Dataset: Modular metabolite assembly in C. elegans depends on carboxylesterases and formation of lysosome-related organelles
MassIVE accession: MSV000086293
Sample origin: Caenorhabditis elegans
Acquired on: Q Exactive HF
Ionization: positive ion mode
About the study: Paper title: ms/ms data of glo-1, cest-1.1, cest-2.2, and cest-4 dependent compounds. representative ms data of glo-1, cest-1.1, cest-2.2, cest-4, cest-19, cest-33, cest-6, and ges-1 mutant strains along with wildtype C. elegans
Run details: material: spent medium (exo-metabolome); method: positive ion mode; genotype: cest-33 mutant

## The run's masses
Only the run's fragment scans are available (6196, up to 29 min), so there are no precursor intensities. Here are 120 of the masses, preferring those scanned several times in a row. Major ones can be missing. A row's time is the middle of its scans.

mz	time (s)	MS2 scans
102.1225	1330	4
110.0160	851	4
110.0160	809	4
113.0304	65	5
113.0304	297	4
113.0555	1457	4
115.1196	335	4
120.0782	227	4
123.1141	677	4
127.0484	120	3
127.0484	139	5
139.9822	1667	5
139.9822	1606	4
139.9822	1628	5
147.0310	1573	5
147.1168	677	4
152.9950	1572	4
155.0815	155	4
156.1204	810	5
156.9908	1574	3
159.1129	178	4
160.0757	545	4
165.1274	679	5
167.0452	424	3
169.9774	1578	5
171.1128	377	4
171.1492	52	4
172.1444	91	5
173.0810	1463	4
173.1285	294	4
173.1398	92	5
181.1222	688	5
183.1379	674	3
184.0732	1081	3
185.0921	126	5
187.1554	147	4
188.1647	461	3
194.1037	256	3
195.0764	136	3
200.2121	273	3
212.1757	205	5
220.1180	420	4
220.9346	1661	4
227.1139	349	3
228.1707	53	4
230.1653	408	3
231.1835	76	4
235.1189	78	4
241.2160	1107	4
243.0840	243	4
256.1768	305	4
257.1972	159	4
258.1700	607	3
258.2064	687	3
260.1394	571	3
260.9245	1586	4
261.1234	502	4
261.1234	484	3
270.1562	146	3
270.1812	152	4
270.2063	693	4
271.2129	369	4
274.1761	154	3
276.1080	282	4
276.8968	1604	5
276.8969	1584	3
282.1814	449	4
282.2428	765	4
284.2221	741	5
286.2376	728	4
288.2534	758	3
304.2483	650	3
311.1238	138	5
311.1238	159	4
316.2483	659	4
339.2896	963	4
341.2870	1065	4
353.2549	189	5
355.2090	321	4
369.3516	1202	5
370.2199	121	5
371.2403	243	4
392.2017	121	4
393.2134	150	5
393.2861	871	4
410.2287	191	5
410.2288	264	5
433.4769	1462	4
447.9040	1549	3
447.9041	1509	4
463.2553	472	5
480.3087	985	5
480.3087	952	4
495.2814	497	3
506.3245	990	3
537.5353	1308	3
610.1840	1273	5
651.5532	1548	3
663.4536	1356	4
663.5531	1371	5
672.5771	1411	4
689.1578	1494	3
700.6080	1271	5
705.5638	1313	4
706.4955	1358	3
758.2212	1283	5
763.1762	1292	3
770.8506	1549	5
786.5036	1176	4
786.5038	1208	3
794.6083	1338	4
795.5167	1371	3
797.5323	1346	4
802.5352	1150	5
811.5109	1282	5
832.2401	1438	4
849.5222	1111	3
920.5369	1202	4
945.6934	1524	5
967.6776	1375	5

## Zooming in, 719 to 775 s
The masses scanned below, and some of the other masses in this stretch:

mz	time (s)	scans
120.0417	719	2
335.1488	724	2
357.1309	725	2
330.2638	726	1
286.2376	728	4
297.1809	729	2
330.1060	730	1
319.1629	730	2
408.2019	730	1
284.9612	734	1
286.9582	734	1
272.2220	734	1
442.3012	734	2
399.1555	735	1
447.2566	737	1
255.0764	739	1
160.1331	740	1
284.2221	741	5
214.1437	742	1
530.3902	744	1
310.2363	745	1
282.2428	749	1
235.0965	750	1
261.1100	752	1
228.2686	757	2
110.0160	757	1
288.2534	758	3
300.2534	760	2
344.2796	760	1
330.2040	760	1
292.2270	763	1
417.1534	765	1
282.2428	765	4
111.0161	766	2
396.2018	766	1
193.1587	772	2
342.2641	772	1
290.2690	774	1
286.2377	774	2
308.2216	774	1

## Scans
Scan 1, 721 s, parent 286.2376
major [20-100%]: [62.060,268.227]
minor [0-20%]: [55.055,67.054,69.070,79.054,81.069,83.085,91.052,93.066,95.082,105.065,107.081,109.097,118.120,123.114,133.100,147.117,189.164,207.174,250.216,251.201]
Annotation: Ion C16H32NO3+, likely [M+H]+ of C16H31NO3; structure open.
Assigned peaks:
  268.227 C16H30NO2+ (loss of H2O)
  251.201 C16H27O2+ (loss of H2O + NH3)
  189.164 C14H21+
  81.069 C6H9+
  67.054 C5H7+
  62.060 C2H8NO+

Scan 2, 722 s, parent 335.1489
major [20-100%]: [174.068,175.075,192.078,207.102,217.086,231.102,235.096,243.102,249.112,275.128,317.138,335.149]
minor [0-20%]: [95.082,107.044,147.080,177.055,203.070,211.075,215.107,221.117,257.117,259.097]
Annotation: The ion is C18H23O6+.
Assigned peaks:
  335.149 precursor
  275.128 C16H19O4+ (loss of C2H4O2)
  259.097 C15H15O4+ (loss of C3H8O2)
  257.117 C16H17O3+ (loss of C2H6O3)
  249.112 C14H17O4+ (loss of C4H6O2)
  243.102 C15H15O3+ (loss of C3H8O3)
  235.096 C13H15O4+
  231.102 C14H15O3+
  221.117 C13H17O3+
  217.086 C13H13O3+
  215.107 C14H15O2+
  207.102 C12H15O3+
  203.070 C12H11O3+
  192.078 C11H12O3+•
  177.055 C10H9O3+
  175.075 C11H11O2+
  174.068 C11H10O2+•
  147.080 C10H11O+

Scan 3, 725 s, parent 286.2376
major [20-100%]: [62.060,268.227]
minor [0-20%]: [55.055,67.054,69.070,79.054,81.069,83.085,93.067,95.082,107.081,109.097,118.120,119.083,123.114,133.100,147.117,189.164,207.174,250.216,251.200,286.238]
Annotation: Ion C16H32NO3+, likely [M+H]+ of C16H31NO3; structure open. Likely class: Organonitrogen compounds.
Assigned peaks:
  286.238 precursor
  268.227 C16H30NO2+ (loss of H2O)
  251.200 C16H27O2+ (loss of H2O + NH3)
  189.164 C14H21+
  81.069 C6H9+
  67.054 C5H7+
  62.060 C2H8NO+

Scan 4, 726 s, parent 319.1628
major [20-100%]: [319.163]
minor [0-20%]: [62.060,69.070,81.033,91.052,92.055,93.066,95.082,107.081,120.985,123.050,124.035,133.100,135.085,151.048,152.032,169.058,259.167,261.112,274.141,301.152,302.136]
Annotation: Ion C15H24N2NaO4+, likely [M+Na]+ of C15H24N2O4; structure open. Likely class: Carboxylic acids and derivatives.
Assigned peaks:
  319.163 precursor
  274.141 C14H21NNaO3+ (loss of CH3NO)
  169.058 C5H10N2NaO3+
  152.032 C5H7NNaO3+
  151.048 C5H8N2NaO2+
  133.100 C10H13+
  107.081 C3H11N2O2+
  62.060 C2H8NO+

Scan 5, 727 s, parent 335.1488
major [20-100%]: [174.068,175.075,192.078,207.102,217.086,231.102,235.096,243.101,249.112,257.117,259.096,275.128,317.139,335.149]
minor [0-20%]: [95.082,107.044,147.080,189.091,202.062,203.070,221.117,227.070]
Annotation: The ion is C18H23O6+.
Assigned peaks:
  335.149 precursor
  275.128 C16H19O4+ (loss of C2H4O2)
  259.096 C15H15O4+ (loss of C3H8O2)
  257.117 C16H17O3+ (loss of C2H6O3)
  249.112 C14H17O4+ (loss of C4H6O2)
  243.101 C15H15O3+ (loss of C3H8O3)
  235.096 C13H15O4+
  231.102 C14H15O3+
  221.117 C13H17O3+
  217.086 C13H13O3+
  207.102 C12H15O3+
  203.070 C12H11O3+
  202.062 C12H10O3+•
  192.078 C11H12O3+•
  189.091 C12H13O2+
  175.075 C11H11O2+
  174.068 C11H10O2+•
  147.080 C10H11O+

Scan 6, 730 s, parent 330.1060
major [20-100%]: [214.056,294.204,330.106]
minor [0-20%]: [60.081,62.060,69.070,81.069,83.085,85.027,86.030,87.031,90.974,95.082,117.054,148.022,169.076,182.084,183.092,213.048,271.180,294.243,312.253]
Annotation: Ion formula probably C20H16N3S+. A better scan would help confirm this.

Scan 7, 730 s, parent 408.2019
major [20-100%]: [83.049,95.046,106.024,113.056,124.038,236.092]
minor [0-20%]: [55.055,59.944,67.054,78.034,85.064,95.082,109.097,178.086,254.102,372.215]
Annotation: Low-mass fragments fit 83.049 C5H7O+, 67.054 C5H7+.

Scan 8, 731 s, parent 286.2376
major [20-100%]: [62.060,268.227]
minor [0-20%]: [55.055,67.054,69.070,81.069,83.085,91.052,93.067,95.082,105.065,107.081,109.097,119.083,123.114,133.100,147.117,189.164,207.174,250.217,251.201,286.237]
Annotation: Ion C16H32NO3+, likely [M+H]+ of C16H31NO3; structure open.
Assigned peaks:
  286.237 precursor
  268.227 C16H30NO2+ (loss of H2O)
  189.164 C14H21+
  81.069 C6H9+
  69.070 C5H9+
  67.054 C5H7+
  62.060 C2H8NO+

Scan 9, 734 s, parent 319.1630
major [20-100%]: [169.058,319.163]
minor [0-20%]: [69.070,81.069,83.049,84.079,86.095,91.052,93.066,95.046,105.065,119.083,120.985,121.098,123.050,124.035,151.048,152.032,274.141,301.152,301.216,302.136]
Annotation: Ion C15H24N2NaO4+, likely [M+Na]+ of C15H24N2O4; structure open.
Assigned peaks:
  319.163 precursor
  274.141 C14H21NNaO3+ (loss of CH3NO)
  169.058 C5H10N2NaO3+
  152.032 C5H7NNaO3+
  151.048 C5H8N2NaO2+
  105.065 C3H9N2O2+
  86.095 C5H12N+
  81.069 C6H9+

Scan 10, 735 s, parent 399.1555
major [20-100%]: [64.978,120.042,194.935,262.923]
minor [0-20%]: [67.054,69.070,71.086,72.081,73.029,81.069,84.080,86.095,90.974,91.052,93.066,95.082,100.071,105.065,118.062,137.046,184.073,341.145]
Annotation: The ion is C21H23N2O6+. A better scan would help confirm this. Some main peaks are unassigned, so the spectrum may be mixed.

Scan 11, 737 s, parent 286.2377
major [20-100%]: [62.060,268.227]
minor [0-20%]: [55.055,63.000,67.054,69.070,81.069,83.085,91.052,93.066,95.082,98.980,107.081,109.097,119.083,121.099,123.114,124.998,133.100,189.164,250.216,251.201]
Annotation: Ion C16H32NO3+, likely [M+H]+ of C16H31NO3; structure open. Likely class: Organonitrogen compounds.
Assigned peaks:
  268.227 C16H30NO2+ (loss of H2O)
  189.164 C14H21+
  81.069 C6H9+
  67.054 C5H7+
  62.060 C2H8NO+
  55.055 C4H7+

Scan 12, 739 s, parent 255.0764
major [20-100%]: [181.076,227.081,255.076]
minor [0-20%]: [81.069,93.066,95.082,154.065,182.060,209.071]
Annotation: Ion C14H11N2O3+, likely [M+H]+ of C14H10N2O3; structure open.
Assigned peaks:
  255.076 precursor
  227.081 C13H11N2O2+ (loss of CO)
  209.071 C13H9N2O+ (loss of CH2O2)
  181.076 C12H9N2+ (loss of C2H2O3)
Chance of each structure for C14H10N2O3 [M+H]+:
  0.15 9H-Pyrido(3,4-b)indole-3-carboxylic acid, 1-acetyl-, CC(=O)c1nc(C(=O)O)cc2c1[nH]c1ccccc12
  0.10 O=C(O)c1cc2c([nH]c3ccccc32)c(C=CO)n1 (in silico)
  0.75 none of these

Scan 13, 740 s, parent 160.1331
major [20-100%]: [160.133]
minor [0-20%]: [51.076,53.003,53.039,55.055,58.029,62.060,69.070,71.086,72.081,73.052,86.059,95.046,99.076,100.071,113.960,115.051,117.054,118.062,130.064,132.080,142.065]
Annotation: Ion formula probably C8H18NO2+.
Assigned peaks:
  160.133 precursor
  86.059 C4H8NO+ (loss of C4H10O)
  72.081 C4H10N+ (loss of C4H8O2)
  71.086 C5H11+ (loss of C3H7NO2)
  69.070 C5H9+ (loss of C3H9NO2)
  62.060 C2H8NO+ (loss of C6H10O)
  58.029 C2H4NO+
  55.055 C4H7+
  53.039 C4H5+
  53.003 C3HO+

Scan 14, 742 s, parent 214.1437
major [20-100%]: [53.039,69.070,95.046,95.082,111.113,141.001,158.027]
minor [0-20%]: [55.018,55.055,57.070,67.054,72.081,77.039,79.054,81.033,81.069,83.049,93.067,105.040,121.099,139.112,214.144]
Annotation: Ion formula probably C11H20NO3+. Some main peaks are unassigned, so the spectrum may be mixed.

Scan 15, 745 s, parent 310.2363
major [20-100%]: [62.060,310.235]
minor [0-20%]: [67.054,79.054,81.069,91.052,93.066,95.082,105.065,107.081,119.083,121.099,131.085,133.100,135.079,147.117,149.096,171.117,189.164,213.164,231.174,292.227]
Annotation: The ion is C18H32NO3+.
Assigned peaks:
  310.235 precursor
  292.227 C18H30NO2+ (loss of H2O)
  231.174 C16H23O+
  213.164 C16H21+
  189.164 C14H21+
  149.096 C10H13O+
  147.117 C11H15+
  135.079 C9H11O+
  133.100 C10H13+
  131.085 C10H11+
  81.069 C6H9+
  79.054 C6H7+
  67.054 C5H7+
  62.060 C2H8NO+

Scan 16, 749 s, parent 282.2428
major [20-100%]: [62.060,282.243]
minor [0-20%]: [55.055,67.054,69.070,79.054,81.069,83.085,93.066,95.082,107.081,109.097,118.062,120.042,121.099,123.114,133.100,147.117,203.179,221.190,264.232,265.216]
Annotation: Lipid: NAE 15:2 (C17H31NO2, [M+H]+). The chain is known only by its carbons and double bonds.
Assigned peaks:
  282.243 precursor
  265.216 C17H29O2+ (loss of NH3)
  203.179 C15H23+
  147.117 C11H15+
  83.085 C6H11+
  81.069 C6H9+
  69.070 C5H9+
  67.054 C5H7+
  62.060 C2H8NO+

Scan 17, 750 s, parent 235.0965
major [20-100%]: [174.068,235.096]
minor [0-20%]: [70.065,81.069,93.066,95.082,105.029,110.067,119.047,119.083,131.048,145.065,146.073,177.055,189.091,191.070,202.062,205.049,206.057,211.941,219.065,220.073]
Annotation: Ion C13H15O4+, likely [M+H]+ of C13H14O4; structure open.
Assigned peaks:
  235.096 precursor
  220.073 C12H12O4+•
  219.065 C12H11O4+ (loss of CH4)
  205.049 C11H9O4+ (loss of C2H6)
  202.062 C12H10O3+•
  191.070 C11H11O3+ (loss of C2H4O)
  174.068 C11H10O2+•
  145.065 C10H9O+ (loss of C3H6O3)
  131.048 C9H7O+
  81.069 C6H9+

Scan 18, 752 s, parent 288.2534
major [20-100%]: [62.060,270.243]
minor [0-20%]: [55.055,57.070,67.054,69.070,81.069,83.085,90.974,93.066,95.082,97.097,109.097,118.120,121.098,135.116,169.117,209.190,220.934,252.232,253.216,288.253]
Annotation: Ion C16H34NO3+, likely [M+H]+ of C16H33NO3; structure open. Likely class: Organonitrogen compounds.
Assigned peaks:
  288.253 precursor
  270.243 C16H32NO2+ (loss of H2O)
  253.216 C16H29O2+ (loss of H2O + NH3)
  83.085 C6H11+
  69.070 C5H9+
  62.060 C2H8NO+
  55.055 C4H7+
Chance of each structure for C16H33NO3 [M+H]+:
  0.17 3-hydroxy-N-(2-hydroxyethyl)tetradecanamide, CCCCCCCCCCCC(O)CC(=O)NCCO (in silico)
  0.83 none of these

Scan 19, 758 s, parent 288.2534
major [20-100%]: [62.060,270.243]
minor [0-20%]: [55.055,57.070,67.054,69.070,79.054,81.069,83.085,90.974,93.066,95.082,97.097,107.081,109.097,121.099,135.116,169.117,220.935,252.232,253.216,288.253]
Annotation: Ion C16H34NO3+, likely [M+H]+ of C16H33NO3; structure open.
Assigned peaks:
  288.253 precursor
  270.243 C16H32NO2+ (loss of H2O)
  253.216 C16H29O2+ (loss of H2O + NH3)
  252.232 C16H30NO+ (loss of 2 H2O)
  83.085 C6H11+
  69.070 C5H9+
  62.060 C2H8NO+
  55.055 C4H7+
Chance of each structure for C16H33NO3 [M+H]+:
  0.11 3-hydroxy-N-(2-hydroxyethyl)tetradecanamide, CCCCCCCCCCCC(O)CC(=O)NCCO (in silico)
  0.04 O=C(CCCCCCCCCCCCCO)NCCO (in silico)
  0.85 none of these

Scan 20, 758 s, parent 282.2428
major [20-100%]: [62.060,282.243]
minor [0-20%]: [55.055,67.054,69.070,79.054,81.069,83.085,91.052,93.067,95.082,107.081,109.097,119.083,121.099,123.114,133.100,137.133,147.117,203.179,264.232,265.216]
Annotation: N-acylethanolamine; NAE 15:2; C17H31NO2; [M+H]+.
Assigned peaks:
  282.243 precursor
  203.179 C15H23+
  81.069 C6H9+
  69.070 C5H9+
  67.054 C5H7+
  62.060 C2H8NO+

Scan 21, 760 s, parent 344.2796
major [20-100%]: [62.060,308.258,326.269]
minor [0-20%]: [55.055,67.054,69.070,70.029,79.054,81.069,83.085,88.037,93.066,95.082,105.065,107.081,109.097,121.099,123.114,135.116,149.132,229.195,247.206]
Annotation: The ion is C19H38NO4+.
Assigned peaks:
  83.085 C6H11+
  81.069 C6H9+
  79.054 C6H7+
  70.029 C3H4NO+
  69.070 C5H9+
  67.054 C5H7+
  62.060 C2H8NO+
  55.055 C4H7+

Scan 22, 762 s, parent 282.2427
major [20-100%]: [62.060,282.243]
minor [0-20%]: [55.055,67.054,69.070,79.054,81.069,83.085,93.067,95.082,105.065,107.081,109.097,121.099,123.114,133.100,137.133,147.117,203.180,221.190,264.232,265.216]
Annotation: Level 3: NAE 15:2 | C17H31NO2 | [M+H]+. Double-bond position and branching are not determined.
Assigned peaks:
  282.243 precursor
  265.216 C17H29O2+ (loss of NH3)
  264.232 C17H30NO+ (loss of H2O)
  203.180 C15H23+
  81.069 C6H9+
  69.070 C5H9+
  67.054 C5H7+
  62.060 C2H8NO+
  55.055 C4H7+

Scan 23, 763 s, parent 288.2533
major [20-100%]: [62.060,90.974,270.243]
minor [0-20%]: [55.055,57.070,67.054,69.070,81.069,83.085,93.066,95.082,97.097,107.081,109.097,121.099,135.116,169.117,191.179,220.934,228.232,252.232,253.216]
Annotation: Ion C16H34NO3+, likely [M+H]+ of C16H33NO3; structure open.
Assigned peaks:
  270.243 C16H32NO2+ (loss of H2O)
  253.216 C16H29O2+ (loss of H2O + NH3)
  83.085 C6H11+
  69.070 C5H9+
  62.060 C2H8NO+
  55.055 C4H7+
Chance of each structure for C16H33NO3 [M+H]+:
  0.11 3-hydroxy-N-(2-hydroxyethyl)tetradecanamide, CCCCCCCCCCCC(O)CC(=O)NCCO (in silico)
  0.04 O=C(CCCCCCCCCCCCCO)NCCO (in silico)
  0.85 none of these

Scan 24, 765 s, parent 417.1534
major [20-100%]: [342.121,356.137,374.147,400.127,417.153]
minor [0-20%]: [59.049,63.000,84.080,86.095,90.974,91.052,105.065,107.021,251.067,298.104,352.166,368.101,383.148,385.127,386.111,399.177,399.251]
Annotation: Candidate ion formulas, none certain: C14H29N2O10S+, score 0.10.

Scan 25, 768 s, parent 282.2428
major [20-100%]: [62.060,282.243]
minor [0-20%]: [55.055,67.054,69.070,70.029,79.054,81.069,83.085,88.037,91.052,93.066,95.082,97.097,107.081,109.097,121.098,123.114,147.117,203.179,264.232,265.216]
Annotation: Level 3: NAE 15:2 | C17H31NO2 | [M+H]+. The chain is known only by its carbons and double bonds.
Assigned peaks:
  282.243 precursor
  264.232 C17H30NO+ (loss of H2O)
  81.069 C6H9+
  69.070 C5H9+
  67.054 C5H7+
  62.060 C2H8NO+
  55.055 C4H7+

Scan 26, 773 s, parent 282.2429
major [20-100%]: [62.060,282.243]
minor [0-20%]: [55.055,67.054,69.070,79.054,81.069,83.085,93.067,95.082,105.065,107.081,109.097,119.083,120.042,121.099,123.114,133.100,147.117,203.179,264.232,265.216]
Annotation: Fragments are those of a N-acylethanolamine. Mass fits NAE 15:2, C17H31NO2, as [M+H]+. Double-bond position and branching are not determined.
Assigned peaks:
  282.243 precursor
  265.216 C17H29O2+ (loss of NH3)
  203.179 C15H23+
  133.100 C10H13+
  83.085 C6H11+
  81.069 C6H9+
  69.070 C5H9+
  67.054 C5H7+
  62.060 C2H8NO+
  55.055 C4H7+

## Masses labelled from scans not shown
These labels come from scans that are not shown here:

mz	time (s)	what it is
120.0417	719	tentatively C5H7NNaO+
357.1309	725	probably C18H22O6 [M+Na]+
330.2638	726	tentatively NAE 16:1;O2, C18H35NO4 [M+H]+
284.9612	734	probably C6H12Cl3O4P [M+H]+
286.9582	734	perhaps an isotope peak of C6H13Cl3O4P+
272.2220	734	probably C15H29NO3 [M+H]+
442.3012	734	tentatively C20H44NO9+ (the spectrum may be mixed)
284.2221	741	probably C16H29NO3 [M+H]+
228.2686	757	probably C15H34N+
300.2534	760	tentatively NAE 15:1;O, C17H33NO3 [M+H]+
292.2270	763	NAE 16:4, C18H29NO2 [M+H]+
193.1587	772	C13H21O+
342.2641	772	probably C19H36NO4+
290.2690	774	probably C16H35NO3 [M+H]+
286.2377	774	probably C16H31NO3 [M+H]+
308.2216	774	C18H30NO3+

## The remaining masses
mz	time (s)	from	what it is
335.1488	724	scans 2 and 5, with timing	probably [M+H]+ of the molecule that gives 357.1309 (C18H22O6)
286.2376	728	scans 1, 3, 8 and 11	probably C16H31NO3 [M+H]+
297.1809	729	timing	probably [M+H]+ of the molecule that gives 319.1629 (C15H24N2O4)
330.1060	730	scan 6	tentatively C20H16N3S+
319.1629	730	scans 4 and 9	probably C15H24N2O4 [M+Na]+
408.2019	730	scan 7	unknown
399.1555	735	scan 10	probably C21H23N2O6+ (the spectrum may be mixed)
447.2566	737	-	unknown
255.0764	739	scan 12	probably C14H10N2O3 [M+H]+
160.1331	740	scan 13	tentatively C8H18NO2+
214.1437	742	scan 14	tentatively C11H20NO3+ (the spectrum may be mixed)
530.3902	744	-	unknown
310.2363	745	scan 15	C18H32NO3+
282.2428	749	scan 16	NAE 15:2, C17H31NO2 [M+H]+
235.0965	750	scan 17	probably C13H14O4 [M+H]+
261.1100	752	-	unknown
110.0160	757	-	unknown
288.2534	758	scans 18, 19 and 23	probably C16H33NO3 [M+H]+
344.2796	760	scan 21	C19H38NO4+
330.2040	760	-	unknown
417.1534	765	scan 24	unknown
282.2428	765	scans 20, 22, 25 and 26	NAE 15:2, C17H31NO2 [M+H]+
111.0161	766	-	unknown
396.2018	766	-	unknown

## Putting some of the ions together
- At 725 s, 2 masses probably come from one molecule, C18H22O6: 357.1309 [M+Na]+ and 335.1488 [M+H]+.
- At 730 s, 2 masses probably come from one molecule, C15H24N2O4: 319.1629 [M+Na]+ and 297.1809 [M+H]+.